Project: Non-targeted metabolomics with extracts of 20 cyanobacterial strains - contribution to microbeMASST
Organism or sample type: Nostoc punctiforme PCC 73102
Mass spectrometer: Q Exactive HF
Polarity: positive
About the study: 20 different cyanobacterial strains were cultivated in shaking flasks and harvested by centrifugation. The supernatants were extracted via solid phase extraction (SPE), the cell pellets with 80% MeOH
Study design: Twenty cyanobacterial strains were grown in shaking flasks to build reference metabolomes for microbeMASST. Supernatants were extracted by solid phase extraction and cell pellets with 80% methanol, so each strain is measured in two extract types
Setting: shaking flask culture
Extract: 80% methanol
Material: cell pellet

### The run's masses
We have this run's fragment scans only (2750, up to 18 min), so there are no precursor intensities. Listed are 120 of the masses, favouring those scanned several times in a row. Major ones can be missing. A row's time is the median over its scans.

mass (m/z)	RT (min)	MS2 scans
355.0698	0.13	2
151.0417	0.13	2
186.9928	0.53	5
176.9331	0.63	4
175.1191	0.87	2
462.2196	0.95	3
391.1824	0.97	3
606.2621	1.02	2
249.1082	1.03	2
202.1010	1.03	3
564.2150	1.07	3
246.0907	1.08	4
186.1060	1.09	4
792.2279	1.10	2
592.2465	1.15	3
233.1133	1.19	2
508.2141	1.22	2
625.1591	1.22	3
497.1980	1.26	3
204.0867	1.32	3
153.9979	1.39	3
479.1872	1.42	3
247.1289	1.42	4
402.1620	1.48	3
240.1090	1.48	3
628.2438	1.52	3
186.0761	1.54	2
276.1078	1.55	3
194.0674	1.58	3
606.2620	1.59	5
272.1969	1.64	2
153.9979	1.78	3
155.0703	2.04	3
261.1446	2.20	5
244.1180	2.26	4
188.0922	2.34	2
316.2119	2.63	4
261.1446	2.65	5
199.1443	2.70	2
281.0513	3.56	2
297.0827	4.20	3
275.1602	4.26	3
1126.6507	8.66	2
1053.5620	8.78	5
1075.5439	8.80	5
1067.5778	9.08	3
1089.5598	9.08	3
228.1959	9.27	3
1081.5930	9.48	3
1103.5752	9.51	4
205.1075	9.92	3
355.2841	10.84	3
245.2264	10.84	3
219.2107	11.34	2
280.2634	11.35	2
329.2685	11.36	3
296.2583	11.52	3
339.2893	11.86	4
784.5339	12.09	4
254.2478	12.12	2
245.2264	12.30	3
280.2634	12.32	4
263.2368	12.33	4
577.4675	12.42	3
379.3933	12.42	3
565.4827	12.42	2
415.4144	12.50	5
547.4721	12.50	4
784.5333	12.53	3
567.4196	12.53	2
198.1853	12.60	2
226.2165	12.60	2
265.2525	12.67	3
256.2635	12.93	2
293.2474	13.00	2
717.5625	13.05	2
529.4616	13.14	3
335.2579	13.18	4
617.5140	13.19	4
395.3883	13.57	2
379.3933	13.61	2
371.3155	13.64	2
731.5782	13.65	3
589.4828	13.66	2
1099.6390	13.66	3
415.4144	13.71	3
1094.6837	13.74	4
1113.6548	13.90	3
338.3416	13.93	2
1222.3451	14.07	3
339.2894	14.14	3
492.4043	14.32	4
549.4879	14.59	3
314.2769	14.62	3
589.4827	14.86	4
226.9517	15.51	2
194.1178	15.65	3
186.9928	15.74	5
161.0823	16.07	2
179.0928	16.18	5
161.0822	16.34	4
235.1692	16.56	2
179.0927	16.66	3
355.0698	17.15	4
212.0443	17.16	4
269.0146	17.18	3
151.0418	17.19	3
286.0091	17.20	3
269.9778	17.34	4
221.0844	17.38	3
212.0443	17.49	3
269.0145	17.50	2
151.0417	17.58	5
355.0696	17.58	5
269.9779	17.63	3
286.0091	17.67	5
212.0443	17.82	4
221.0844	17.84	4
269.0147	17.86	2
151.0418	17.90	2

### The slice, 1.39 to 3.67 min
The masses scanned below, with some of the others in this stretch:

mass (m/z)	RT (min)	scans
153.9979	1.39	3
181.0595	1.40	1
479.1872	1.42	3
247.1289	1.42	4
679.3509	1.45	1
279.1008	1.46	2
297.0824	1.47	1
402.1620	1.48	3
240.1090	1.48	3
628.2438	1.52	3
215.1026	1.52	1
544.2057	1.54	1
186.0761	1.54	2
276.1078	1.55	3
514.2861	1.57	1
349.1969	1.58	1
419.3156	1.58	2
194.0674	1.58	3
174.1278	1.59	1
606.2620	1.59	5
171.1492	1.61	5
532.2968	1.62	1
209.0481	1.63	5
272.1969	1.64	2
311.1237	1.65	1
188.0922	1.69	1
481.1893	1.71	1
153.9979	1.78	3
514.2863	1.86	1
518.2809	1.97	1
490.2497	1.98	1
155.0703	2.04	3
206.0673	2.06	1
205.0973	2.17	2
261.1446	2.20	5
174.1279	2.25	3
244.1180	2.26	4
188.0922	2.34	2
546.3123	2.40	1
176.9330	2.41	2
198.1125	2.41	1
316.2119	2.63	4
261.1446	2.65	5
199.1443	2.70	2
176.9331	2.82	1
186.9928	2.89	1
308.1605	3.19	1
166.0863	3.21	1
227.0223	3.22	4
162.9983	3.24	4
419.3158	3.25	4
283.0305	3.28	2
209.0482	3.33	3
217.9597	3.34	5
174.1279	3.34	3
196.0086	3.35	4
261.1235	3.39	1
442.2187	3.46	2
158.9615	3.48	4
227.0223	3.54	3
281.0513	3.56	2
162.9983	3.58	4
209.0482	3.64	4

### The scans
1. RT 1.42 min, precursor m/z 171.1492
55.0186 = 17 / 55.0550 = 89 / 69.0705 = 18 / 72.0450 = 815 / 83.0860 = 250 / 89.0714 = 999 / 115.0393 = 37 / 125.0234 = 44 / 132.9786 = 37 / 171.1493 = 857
Likely formula C9H18N2O ([M+H]+, ion C9H19N2O+). Estimated probability 0.90.
Assigned peaks:
m/z 55.0550 C4H7+ (loss of C5H12N2O)
m/z 72.0450 C3H6NO+ (loss of C6H13N)
m/z 83.0860 C6H11+ (loss of C3H8N2O)
m/z 89.0714 C3H9N2O+ (loss of C6H10)
m/z 171.1493 C9H19N2O+ precursor
Ranked candidates for C9H18N2O [M+H]+:
3-Cyclohexyl-1,1-dimethylurea, CN(C)C(=O)NC1CCCCC1: 0.28
none of these: 0.72

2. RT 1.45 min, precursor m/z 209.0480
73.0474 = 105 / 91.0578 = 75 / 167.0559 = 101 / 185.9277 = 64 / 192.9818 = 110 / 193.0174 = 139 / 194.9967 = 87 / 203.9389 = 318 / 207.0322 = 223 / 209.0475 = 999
Reads as siloxane background ion. This scan alone may not settle the call. Estimated probability 0.93.

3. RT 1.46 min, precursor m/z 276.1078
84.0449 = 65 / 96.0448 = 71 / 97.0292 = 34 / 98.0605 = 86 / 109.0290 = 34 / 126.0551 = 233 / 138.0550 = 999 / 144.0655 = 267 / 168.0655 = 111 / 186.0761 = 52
[M+H-H2O]+ of C11H19NO8, probably N-Acetylmuramic Acid, CC(=O)NC1C(O)OC(CO)C(O)C1OC(C)C(=O)O. Estimated probability 0.77. Class: Organooxygen compounds.
Assigned peaks:
m/z 84.0449 C4H6NO+ (loss of C7H12O6)
m/z 96.0448 C5H6NO+ (loss of C6H12O6)
m/z 98.0605 C5H8NO+ (loss of C6H10O6)
m/z 126.0551 C6H8NO2+ (loss of C5H10O5)
m/z 138.0550 C7H8NO2+ (loss of C4H10O5)
m/z 144.0655 C6H10NO3+ (loss of C5H8O4)
m/z 168.0655 C8H10NO3+ (loss of C3H8O4)
m/z 186.0761 C8H12NO4+ (loss of C3H6O3)
Ranked candidates:
N-Acetylmuramic Acid, CC(=O)NC1C(O)OC(CO)C(O)C1OC(C)C(=O)O as [M+H-H2O]+: 0.77
CC(O)=NC1C2OCC(O2)C(O)C1OC(C)C(=O)O as [M+H]+: 0.13
none of these: 0.10

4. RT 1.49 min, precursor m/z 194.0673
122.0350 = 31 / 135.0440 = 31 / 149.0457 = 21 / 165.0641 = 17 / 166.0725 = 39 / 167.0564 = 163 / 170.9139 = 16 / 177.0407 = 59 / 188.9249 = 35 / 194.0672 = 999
Likely formula C7H7N5O2 ([M+H]+, ion C7H8N5O2+). Estimated probability 0.98. Class: Pteridines and derivatives.
Assigned peaks:
m/z 122.0350 C5H4N3O+ (loss of C2H4N2O)
m/z 135.0440 C6H5N3O+•
m/z 149.0457 C6H5N4O+ (loss of CH3NO)
m/z 165.0641 C6H7N5O+•
m/z 166.0725 C6H8N5O+ (loss of CO)
m/z 167.0564 C6H7N4O2+ (loss of HCN)
m/z 177.0407 C7H5N4O2+ (loss of NH3)
m/z 194.0672 C7H8N5O2+ precursor

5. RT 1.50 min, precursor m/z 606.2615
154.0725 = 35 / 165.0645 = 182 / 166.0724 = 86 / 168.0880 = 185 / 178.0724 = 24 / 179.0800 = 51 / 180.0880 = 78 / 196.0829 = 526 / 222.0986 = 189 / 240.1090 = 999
Fragments with one fitting formula: 168.0880 C6H10N5O+, 166.0724 C6H8N5O+. No formula scored well. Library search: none.

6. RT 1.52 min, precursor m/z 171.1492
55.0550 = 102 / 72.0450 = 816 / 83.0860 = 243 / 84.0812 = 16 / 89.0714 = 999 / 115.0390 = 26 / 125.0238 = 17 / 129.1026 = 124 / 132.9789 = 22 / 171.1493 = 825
Likely formula C9H18N2O ([M+H]+, ion C9H19N2O+). Estimated probability 0.90.
Assigned peaks:
m/z 55.0550 C4H7+ (loss of C5H12N2O)
m/z 72.0450 C3H6NO+ (loss of C6H13N)
m/z 83.0860 C6H11+ (loss of C3H8N2O)
m/z 89.0714 C3H9N2O+ (loss of C6H10)
m/z 129.1026 C6H13N2O+ (loss of C3H6)
m/z 171.1493 C9H19N2O+ precursor
Ranked candidates for C9H18N2O [M+H]+:
3-Cyclohexyl-1,1-dimethylurea, CN(C)C(=O)NC1CCCCC1: 0.28
none of these: 0.72

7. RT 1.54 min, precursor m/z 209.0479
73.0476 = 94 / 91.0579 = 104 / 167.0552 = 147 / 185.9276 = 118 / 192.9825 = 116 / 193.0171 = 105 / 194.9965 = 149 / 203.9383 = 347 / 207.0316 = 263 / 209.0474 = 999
Reads as inorganic or metal-containing ion. This scan alone may not settle the call. Estimated probability 0.78.

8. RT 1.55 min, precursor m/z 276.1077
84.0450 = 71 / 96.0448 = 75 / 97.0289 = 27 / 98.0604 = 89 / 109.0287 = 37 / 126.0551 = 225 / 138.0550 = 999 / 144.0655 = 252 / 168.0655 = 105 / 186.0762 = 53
[M+H-H2O]+ of C11H19NO8, probably N-Acetylmuramic Acid, CC(=O)NC1C(O)OC(CO)C(O)C1OC(C)C(=O)O. Estimated probability 0.77. Class: Organooxygen compounds.
Assigned peaks:
m/z 84.0450 C4H6NO+ (loss of C7H12O6)
m/z 96.0448 C5H6NO+ (loss of C6H12O6)
m/z 98.0604 C5H8NO+ (loss of C6H10O6)
m/z 126.0551 C6H8NO2+ (loss of C5H10O5)
m/z 138.0550 C7H8NO2+ (loss of C4H10O5)
m/z 144.0655 C6H10NO3+ (loss of C5H8O4)
m/z 168.0655 C8H10NO3+ (loss of C3H8O4)
m/z 186.0762 C8H12NO4+ (loss of C3H6O3)
Ranked candidates:
N-Acetylmuramic Acid, CC(=O)NC1C(O)OC(CO)C(O)C1OC(C)C(=O)O as [M+H-H2O]+: 0.77
CC(O)=NC1C2OCC(O2)C(O)C1OC(C)C(=O)O as [M+H]+: 0.13
none of these: 0.10

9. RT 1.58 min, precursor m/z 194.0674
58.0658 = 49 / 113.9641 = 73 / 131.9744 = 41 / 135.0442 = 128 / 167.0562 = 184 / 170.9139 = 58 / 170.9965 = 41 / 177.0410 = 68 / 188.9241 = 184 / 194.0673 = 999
[M+H]+ of C7H7N5O2; best candidate, uncertain: 6-(hydroxymethyl)-2-imino-1H-pteridin-4-ol, N=c1nc(O)c2nc(CO)cnc2[nH]1.

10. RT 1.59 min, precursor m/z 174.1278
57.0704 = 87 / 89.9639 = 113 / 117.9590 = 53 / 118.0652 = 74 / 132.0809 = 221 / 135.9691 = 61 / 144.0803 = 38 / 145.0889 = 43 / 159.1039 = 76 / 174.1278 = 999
[M+H]+ of C12H15N; best candidate, uncertain: 2,2,4-Trimethyl-1,2-dihydroquinoline, CC1=CC(C)(C)Nc2ccccc21. Estimated probability 0.60.
Assigned peaks:
m/z 57.0704 C4H9+ (loss of C8H7N)
m/z 118.0652 C8H8N+ (loss of C4H8)
m/z 132.0809 C9H10N+ (loss of C3H6)
m/z 144.0803 C10H10N+ (loss of C2H6)
m/z 145.0889 C10H11N+•
m/z 159.1039 C11H13N+•
m/z 174.1278 C12H16N+ precursor
Ranked candidates for C12H15N [M+H]+:
2,2,4-Trimethyl-1,2-dihydroquinoline, CC1=CC(C)(C)Nc2ccccc21: 0.60
3-tert-butyl-1H-indole, CC(C)(C)c1c[nH]c2ccccc12: 0.06
2-tert-butyl-3H-indole, CC(C)(C)C1=Nc2ccccc2C1: 0.04
none of these: 0.30

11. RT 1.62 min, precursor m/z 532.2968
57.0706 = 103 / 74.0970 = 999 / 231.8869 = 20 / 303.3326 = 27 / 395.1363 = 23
Fragments with one fitting formula: 74.0970 C4H12N+. Formula candidates: C22H46NO13+ 0.15. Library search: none.

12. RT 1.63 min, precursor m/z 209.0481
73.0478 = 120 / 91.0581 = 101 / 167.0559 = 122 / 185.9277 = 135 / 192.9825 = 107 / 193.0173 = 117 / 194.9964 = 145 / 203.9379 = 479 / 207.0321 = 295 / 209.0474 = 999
Reads as inorganic or metal-containing ion. This scan alone may not settle the call. Estimated probability 0.78.

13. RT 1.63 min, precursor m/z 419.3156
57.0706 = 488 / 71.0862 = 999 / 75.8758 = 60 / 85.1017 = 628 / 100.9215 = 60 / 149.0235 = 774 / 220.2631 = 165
Formula candidates: C26H43O4+ 0.77. Top candidate: [M+H]+ of C26H42O4. Under C26H43O4+: peaks explained: 149.0235 C8H5O3+, 85.1017 C6H13+, 71.0862 C5H11+, 57.0706 C4H9+. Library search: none.

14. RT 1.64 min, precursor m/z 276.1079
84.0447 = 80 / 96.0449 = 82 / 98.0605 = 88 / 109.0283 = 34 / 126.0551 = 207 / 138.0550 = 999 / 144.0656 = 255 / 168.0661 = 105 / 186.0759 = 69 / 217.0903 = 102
[M+H-H2O]+ of C11H19NO8, probably N-Acetylmuramic Acid, CC(=O)NC1C(O)OC(CO)C(O)C1OC(C)C(=O)O. Estimated probability 0.77. Class: Organooxygen compounds.
Assigned peaks:
m/z 84.0447 C4H6NO+ (loss of C7H12O6)
m/z 96.0449 C5H6NO+ (loss of C6H12O6)
m/z 98.0605 C5H8NO+ (loss of C6H10O6)
m/z 126.0551 C6H8NO2+ (loss of C5H10O5)
m/z 138.0550 C7H8NO2+ (loss of C4H10O5)
m/z 144.0656 C6H10NO3+ (loss of C5H8O4)
m/z 168.0661 C8H10NO3+ (loss of C3H8O4)
m/z 186.0759 C8H12NO4+ (loss of C3H6O3)
Ranked candidates:
N-Acetylmuramic Acid, CC(=O)NC1C(O)OC(CO)C(O)C1OC(C)C(=O)O as [M+H-H2O]+: 0.77
CC(O)=NC1C2OCC(O2)C(O)C1OC(C)C(=O)O as [M+H]+: 0.13
none of these: 0.10

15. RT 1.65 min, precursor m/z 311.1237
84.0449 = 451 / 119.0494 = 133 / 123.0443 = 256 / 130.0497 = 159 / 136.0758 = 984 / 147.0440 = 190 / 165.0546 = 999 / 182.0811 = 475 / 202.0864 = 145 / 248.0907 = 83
Neutral formula C14H18N2O6 ([M+H]+); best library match Glutamyltyrosine, SMILES c1cc(CC(NC(=O)CCC(N)C(=O)O)C(=O)O)ccc1O. Class: Carboxylic acids and derivatives.
Assigned peaks:
m/z 84.0449 C4H6NO+
m/z 119.0494 C8H7O+ (loss of C6H12N2O5)
m/z 123.0443 C7H7O2+ (loss of C7H12N2O4)
m/z 130.0497 C5H8NO3+ (loss of C9H11NO3)
m/z 136.0758 C8H10NO+ tyrosine immonium
m/z 147.0440 C9H7O2+ (loss of C5H12N2O4)
m/z 165.0546 C9H9O3+ (loss of C5H10N2O3)
m/z 182.0811 C9H12NO3+ (loss of C5H7NO3)
m/z 202.0864 C12H12NO2+ (loss of C2H7NO4)

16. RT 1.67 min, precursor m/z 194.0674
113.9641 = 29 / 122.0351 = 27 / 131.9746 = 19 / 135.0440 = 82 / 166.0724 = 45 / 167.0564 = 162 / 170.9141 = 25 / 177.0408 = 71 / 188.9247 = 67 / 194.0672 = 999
[M+H]+ of C7H7N5O2; best candidate, uncertain: 6-(hydroxymethyl)-2-imino-1H-pteridin-4-ol, N=c1nc(O)c2nc(CO)cnc2[nH]1. Estimated probability 0.62. Class: Pteridines and derivatives.
Assigned peaks:
m/z 122.0351 C5H4N3O+ (loss of C2H4N2O)
m/z 135.0440 C6H5N3O+•
m/z 166.0724 C6H8N5O+ (loss of CO)
m/z 167.0564 C6H7N4O2+ (loss of HCN)
m/z 177.0408 C7H5N4O2+ (loss of NH3)
m/z 194.0672 C7H8N5O2+ precursor
Ranked candidates for C7H7N5O2 [M+H]+:
6-(hydroxymethyl)-2-imino-1H-pteridin-4-ol, N=c1nc(O)c2nc(CO)cnc2[nH]1: 0.62
none of these: 0.38

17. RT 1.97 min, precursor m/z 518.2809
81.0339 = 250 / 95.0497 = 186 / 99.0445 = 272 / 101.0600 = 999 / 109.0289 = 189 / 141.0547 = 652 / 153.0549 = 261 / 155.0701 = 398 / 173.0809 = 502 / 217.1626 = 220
Fragments with one fitting formula: 153.0549 C8H9O3+, 141.0547 C7H9O3+, 109.0289 C6H5O2+, 101.0600 C5H9O2+, 99.0445 C5H7O2+, 95.0497 C6H7O+, 81.0339 C5H5O+. No formula scored well. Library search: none.

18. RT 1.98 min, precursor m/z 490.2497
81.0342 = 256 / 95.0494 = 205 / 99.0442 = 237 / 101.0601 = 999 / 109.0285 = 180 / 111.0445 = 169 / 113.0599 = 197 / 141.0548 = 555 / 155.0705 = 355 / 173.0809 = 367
Fragments with one fitting formula: 155.0705 C8H11O3+, 141.0548 C7H9O3+, 113.0599 C6H9O2+, 111.0445 C6H7O2+, 109.0285 C6H5O2+, 101.0601 C5H9O2+, 99.0442 C5H7O2+, 95.0494 C6H7O+. No formula scored well. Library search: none.

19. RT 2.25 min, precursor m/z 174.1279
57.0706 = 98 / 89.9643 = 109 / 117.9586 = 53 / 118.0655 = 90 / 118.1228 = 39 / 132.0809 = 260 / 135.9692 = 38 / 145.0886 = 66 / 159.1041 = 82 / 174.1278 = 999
[M+H]+ of C12H15N; best candidate, uncertain: 2,2,4-Trimethyl-1,2-dihydroquinoline, CC1=CC(C)(C)Nc2ccccc21. Estimated probability 0.59.
Assigned peaks:
m/z 57.0706 C4H9+ (loss of C8H7N)
m/z 118.0655 C8H8N+ (loss of C4H8)
m/z 132.0809 C9H10N+ (loss of C3H6)
m/z 145.0886 C10H11N+•
m/z 159.1041 C11H13N+•
m/z 174.1278 C12H16N+ precursor
Ranked candidates for C12H15N [M+H]+:
2,2,4-Trimethyl-1,2-dihydroquinoline, CC1=CC(C)(C)Nc2ccccc21: 0.59
3-tert-butyl-1H-indole, CC(C)(C)c1c[nH]c2ccccc12: 0.06
2-tert-butyl-3H-indole, CC(C)(C)C1=Nc2ccccc2C1: 0.04
none of these: 0.31

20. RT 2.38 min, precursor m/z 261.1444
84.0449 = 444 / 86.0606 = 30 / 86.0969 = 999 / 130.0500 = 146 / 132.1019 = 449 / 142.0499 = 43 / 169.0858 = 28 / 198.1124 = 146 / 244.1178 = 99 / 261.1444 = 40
[M+H]+, C11H20N2O5, CC(C)CC(NC(=O)CCC(N)C(=O)O)C(=O)O, gamma-Glutamylleucine [level 2] Regioisomers cannot be ruled out by MS2. (Organic acids and derivatives > Carboxylic acids and derivatives).
Assigned peaks:
m/z 84.0449 C4H6NO+ (loss of C7H15NO4)
m/z 86.0606 C4H8NO+ (loss of C7H13NO4)
m/z 86.0969 C5H12N+ (loss of C6H9NO5)
m/z 130.0500 C5H8NO3+ (loss of C6H13NO2)
m/z 132.1019 C6H14NO2+ (loss of C5H7NO3)
m/z 142.0499 C6H8NO3+ (loss of C5H13NO2)
m/z 169.0858 C9H13O3+ (loss of C2H8N2O2)
m/z 198.1124 C10H16NO3+ (loss of CH5NO2)
m/z 244.1178 C11H18NO5+ (loss of NH3)
m/z 261.1444 C11H21N2O5+ precursor

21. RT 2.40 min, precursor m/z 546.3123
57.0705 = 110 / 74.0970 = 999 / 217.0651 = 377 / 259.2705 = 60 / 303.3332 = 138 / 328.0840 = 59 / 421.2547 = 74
Fragments with one fitting formula: 74.0970 C4H12N+, 57.0705 C4H9+. Formula candidates: C36H40N3O2+ 0.08. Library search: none.

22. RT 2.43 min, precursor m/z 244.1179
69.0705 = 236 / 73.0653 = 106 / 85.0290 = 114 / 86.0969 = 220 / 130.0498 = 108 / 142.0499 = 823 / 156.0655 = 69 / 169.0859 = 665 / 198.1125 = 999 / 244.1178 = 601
Appears at about the same time as scan 20, and the two masses fit one molecule, C11H20N2O5, as [M+H]+ there and [M+H-NH3]+ here. The ion is then C11H18NO5+.
Assigned peaks:
m/z 69.0705 C5H9+ (loss of C6H9NO5)
m/z 73.0653 C4H9O+ (loss of C7H9NO4)
m/z 85.0290 C4H5O2+ (loss of C7H13NO3)
m/z 86.0969 C5H12N+ (loss of C6H6O5)
m/z 130.0498 C5H8NO3+ (loss of C6H10O2)
m/z 142.0499 C6H8NO3+ (loss of C5H10O2)
m/z 156.0655 C7H10NO3+ (loss of C4H8O2)
m/z 169.0859 C9H13O3+ (loss of C2H5NO2)
m/z 198.1125 C10H16NO3+ (loss of CH2O2)
m/z 244.1178 C11H18NO5+ precursor
Ranked candidates for C11H17NO5 [M+H]+:
CC(C)CC(C(=O)O)N1CC(C(=O)O)CC1=O: 0.37
CCC(C)C(C(=O)O)N1CC(C(=O)O)CC1=O: 0.05
none of these: 0.58

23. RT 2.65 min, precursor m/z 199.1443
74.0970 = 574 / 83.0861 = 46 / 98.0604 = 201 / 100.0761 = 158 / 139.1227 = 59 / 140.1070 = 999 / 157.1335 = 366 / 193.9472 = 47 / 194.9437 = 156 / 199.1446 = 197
Likely formula C10H18N2O2 ([M+H]+, ion C10H19N2O2+). Estimated probability 0.72.
Assigned peaks:
m/z 74.0970 C4H12N+ (loss of C6H7NO2)
m/z 83.0861 C6H11+ (loss of C4H8N2O2)
m/z 98.0604 C5H8NO+ (loss of C5H11NO)
m/z 100.0761 C5H10NO+ (loss of C5H9NO)
m/z 139.1227 C8H15N2+ (loss of C2H4O2)
m/z 140.1070 C8H14NO+ (loss of C2H5NO)
m/z 157.1335 C8H17N2O+ (loss of C2H2O)
m/z 199.1446 C10H19N2O2+ precursor
Ranked candidates for C10H18N2O2 [M+H]+:
N-(4-acetamidobutyl)-2-methylprop-2-enamide, C=C(C)C(=O)NCCCCNC(C)=O: 0.08
CC=CC(=O)NCCCCNC(C)=O (in silico): 0.07
N-(5-acetamidopentyl)prop-2-enamide, C=CC(=O)NCCCCCNC(C)=O (in silico): 0.03
none of these: 0.82

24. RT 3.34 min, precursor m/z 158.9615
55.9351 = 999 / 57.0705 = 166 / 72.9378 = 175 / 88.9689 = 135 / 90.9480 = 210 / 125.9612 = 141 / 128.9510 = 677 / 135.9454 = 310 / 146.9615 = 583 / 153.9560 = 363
Reads as salt cluster ion. Estimated probability 0.80.

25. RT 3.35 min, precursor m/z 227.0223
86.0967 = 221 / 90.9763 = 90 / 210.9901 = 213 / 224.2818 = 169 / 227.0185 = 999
Reads as inorganic or metal-containing ion. This scan alone may not settle the call. Estimated probability 0.78.

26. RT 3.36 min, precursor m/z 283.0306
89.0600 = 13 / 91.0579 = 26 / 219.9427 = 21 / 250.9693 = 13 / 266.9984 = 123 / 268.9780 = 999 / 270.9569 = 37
Reads as inorganic or metal-containing ion. Estimated probability 0.80.

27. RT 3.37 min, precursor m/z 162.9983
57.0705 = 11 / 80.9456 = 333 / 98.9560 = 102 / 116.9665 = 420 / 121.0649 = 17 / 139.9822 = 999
Reads as inorganic or metal-containing ion. Estimated probability 0.80.

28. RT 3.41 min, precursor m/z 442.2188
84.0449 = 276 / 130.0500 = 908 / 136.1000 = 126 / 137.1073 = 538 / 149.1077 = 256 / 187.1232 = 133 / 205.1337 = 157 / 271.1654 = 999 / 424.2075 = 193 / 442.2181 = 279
Best ion formula, uncertain: C20H32N3O8+. Estimated probability 0.56.
Assigned peaks:
m/z 84.0449 C4H6NO+
m/z 130.0500 C5H8NO3+
m/z 136.1000 C8H12N2+•
m/z 137.1073 C8H13N2+
m/z 149.1077 C9H13N2+
m/z 187.1232 C12H15N2+
m/z 205.1337 C12H17N2O+
m/z 271.1654 C13H23N2O4+ (loss of C7H9NO4)
m/z 442.2181 C20H32N3O8+ precursor

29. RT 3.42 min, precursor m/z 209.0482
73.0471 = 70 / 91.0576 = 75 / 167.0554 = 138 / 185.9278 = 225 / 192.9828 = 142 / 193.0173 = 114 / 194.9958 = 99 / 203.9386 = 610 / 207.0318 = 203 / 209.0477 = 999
Reads as inorganic or metal-containing ion. This scan alone may not settle the call. Estimated probability 0.78.

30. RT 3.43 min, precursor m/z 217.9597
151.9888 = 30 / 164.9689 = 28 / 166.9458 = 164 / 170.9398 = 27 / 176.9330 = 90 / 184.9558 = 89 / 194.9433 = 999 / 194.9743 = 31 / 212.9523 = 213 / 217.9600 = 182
Reads as inorganic or metal-containing ion. Estimated probability 0.80.

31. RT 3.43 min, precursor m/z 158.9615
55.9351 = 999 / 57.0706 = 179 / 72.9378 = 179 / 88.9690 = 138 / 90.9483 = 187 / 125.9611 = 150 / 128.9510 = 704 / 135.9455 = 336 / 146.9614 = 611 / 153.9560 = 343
Reads as salt cluster ion. Estimated probability 0.80.

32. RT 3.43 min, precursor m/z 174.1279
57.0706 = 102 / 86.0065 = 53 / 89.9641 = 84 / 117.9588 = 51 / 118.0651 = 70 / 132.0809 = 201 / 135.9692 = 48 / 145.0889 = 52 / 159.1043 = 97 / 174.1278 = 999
[M+H]+ of C12H15N; best candidate, uncertain: 2,2,4-Trimethyl-1,2-dihydroquinoline, CC1=CC(C)(C)Nc2ccccc21. Estimated probability 0.59.
Assigned peaks:
m/z 57.0706 C4H9+ (loss of C8H7N)
m/z 118.0651 C8H8N+ (loss of C4H8)
m/z 132.0809 C9H10N+ (loss of C3H6)
m/z 145.0889 C10H11N+•
m/z 159.1043 C11H13N+•
m/z 174.1278 C12H16N+ precursor
Ranked candidates for C12H15N [M+H]+:
2,2,4-Trimethyl-1,2-dihydroquinoline, CC1=CC(C)(C)Nc2ccccc21: 0.59
3-tert-butyl-1H-indole, CC(C)(C)c1c[nH]c2ccccc12: 0.06
2-tert-butyl-3H-indole, CC(C)(C)C1=Nc2ccccc2C1: 0.04
none of these: 0.31

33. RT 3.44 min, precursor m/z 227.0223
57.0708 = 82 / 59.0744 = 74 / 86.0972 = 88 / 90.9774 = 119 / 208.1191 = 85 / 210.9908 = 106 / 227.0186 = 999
Reads as inorganic or metal-containing ion. This scan alone may not settle the call. Estimated probability 0.78.

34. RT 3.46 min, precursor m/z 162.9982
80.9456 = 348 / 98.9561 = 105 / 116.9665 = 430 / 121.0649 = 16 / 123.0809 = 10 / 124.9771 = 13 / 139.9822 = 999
Reads as inorganic or metal-containing ion. Estimated probability 0.80.

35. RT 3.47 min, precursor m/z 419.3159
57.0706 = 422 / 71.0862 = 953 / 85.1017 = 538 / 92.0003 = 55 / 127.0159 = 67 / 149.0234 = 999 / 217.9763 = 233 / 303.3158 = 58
Formula candidates: C26H43O4+ 0.79. Top candidate: [M+H]+ of C26H42O4. Under C26H43O4+: assigned ions: 149.0234 C8H5O3+, 85.1017 C6H13+, 71.0862 C5H11+, 57.0706 C4H9+. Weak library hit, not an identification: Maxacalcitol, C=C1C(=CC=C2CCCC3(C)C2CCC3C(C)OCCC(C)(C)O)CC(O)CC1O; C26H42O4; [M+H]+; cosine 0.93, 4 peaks.

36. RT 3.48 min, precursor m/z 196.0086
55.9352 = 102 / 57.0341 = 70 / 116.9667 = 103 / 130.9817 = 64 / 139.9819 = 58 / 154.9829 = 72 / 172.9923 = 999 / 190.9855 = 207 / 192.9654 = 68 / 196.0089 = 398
Reads as inorganic or metal-containing ion. Estimated probability 0.80.

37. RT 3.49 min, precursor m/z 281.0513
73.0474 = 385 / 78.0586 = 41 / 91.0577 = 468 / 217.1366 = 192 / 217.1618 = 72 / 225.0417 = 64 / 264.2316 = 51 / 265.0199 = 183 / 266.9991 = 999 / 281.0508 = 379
Reads as siloxane background ion. Estimated probability 0.95.

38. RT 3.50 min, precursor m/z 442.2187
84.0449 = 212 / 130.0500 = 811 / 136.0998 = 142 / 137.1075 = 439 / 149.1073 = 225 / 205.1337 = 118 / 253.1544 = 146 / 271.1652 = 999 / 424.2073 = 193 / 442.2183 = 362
Best ion formula, uncertain: C20H32N3O8+. Estimated probability 0.56.
Assigned peaks:
m/z 84.0449 C4H6NO+
m/z 130.0500 C5H8NO3+
m/z 136.0998 C8H12N2+•
m/z 137.1075 C8H13N2+
m/z 149.1073 C9H13N2+
m/z 205.1337 C12H17N2O+
m/z 271.1652 C13H23N2O4+ (loss of C7H9NO4)
m/z 442.2183 C20H32N3O8+ precursor

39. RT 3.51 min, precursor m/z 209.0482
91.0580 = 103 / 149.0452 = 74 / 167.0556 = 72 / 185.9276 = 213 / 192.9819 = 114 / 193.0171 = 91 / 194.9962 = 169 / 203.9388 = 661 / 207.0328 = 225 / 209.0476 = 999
Reads as inorganic or metal-containing ion. This scan alone may not settle the call. Estimated probability 0.78.

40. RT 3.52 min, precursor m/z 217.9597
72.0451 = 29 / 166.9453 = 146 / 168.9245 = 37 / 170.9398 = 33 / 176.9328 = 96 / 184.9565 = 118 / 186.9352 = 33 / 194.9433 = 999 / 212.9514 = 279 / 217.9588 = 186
Reads as inorganic or metal-containing ion. Estimated probability 0.80.

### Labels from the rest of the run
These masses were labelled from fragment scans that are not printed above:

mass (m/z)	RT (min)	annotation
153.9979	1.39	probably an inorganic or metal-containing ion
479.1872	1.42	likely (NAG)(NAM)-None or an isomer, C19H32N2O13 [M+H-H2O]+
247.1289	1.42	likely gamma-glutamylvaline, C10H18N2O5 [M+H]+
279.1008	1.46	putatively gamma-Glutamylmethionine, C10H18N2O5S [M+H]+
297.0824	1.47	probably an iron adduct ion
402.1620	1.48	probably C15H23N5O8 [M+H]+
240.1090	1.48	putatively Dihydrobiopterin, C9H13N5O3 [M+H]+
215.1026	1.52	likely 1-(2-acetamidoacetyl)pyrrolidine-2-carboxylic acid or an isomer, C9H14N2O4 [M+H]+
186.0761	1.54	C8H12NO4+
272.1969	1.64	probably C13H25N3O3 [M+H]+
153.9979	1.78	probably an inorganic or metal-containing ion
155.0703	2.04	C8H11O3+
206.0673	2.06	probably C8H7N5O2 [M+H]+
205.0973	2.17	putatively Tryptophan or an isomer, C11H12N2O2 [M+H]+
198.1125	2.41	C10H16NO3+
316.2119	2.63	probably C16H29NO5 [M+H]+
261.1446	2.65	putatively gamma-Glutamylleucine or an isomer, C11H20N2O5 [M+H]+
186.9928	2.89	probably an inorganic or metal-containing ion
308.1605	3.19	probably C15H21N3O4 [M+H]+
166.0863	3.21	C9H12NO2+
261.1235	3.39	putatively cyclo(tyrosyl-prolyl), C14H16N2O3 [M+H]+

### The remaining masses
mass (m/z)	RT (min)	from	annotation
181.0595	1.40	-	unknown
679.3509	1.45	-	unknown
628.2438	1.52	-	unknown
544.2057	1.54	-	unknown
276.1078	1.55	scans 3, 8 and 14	likely N-Acetylmuramic Acid, C11H19NO8 [M+H-H2O]+
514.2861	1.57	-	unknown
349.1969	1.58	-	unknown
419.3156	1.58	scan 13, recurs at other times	unknown (perhaps background, or a peak's tail)
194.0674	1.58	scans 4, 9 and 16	tentatively 6-(hydroxymethyl)-2-imino-1H-pteridin-4-ol, C7H7N5O2 [M+H]+
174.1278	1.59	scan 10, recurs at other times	tentatively 2,2,4-Trimethyl-1,2-dihydroquinoline, C12H15N [M+H]+, usually a lab contaminant (perhaps background, or a peak's tail)
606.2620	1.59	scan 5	unknown
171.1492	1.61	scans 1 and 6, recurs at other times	probably C9H18N2O [M+H]+ (perhaps background, or a peak's tail)
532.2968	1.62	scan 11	unknown
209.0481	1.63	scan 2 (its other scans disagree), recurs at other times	probably a siloxane background ion (perhaps background, or a peak's tail)
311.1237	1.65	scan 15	putatively Glutamyltyrosine, C14H18N2O6 [M+H]+
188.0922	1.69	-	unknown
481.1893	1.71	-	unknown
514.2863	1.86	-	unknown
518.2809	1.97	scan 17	unknown
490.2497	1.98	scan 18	unknown
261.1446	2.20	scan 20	putatively gamma-Glutamylleucine or an isomer, C11H20N2O5 [M+H]+
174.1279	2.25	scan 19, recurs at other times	tentatively 2,2,4-Trimethyl-1,2-dihydroquinoline, C12H15N [M+H]+, usually a lab contaminant (perhaps background, or a peak's tail)
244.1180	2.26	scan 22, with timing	probably [M+H-NH3]+ of the molecule that gives 261.1446 (putatively gamma-Glutamylleucine or an isomer)
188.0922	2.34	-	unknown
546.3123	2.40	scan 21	unknown
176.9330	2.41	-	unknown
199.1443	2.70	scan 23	probably C10H18N2O2 [M+H]+
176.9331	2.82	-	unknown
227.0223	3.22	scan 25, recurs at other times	probably an inorganic or metal-containing ion (perhaps background, or a peak's tail)
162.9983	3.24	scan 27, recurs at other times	probably an inorganic or metal-containing ion (perhaps background, or a peak's tail)
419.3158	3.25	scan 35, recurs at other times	unknown (perhaps background, or a peak's tail)
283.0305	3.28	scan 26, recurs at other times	probably an inorganic or metal-containing ion (perhaps background, or a peak's tail)
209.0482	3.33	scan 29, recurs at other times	probably an inorganic or metal-containing ion (perhaps background, or a peak's tail)
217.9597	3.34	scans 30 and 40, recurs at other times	probably an inorganic or metal-containing ion (perhaps background, or a peak's tail)
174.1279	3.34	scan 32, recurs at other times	tentatively 2,2,4-Trimethyl-1,2-dihydroquinoline, C12H15N [M+H]+, usually a lab contaminant (perhaps background, or a peak's tail)
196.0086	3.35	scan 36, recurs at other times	probably an inorganic or metal-containing ion (perhaps background, or a peak's tail)
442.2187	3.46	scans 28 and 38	tentatively C20H32N3O8+
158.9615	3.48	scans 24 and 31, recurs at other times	probably a salt cluster ion (perhaps background, or a peak's tail)
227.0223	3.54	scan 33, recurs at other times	probably an inorganic or metal-containing ion (perhaps background, or a peak's tail)
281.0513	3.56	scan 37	probably a siloxane background ion
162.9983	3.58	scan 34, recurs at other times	probably an inorganic or metal-containing ion (perhaps background, or a peak's tail)
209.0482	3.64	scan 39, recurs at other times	probably an inorganic or metal-containing ion (perhaps background, or a peak's tail)

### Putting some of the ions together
- At 2.20 min, 2 masses probably come from one molecule, putatively gamma-Glutamylleucine or an isomer (C11H20N2O5): 261.1446 [M+H]+ and 244.1180 [M+H-NH3]+.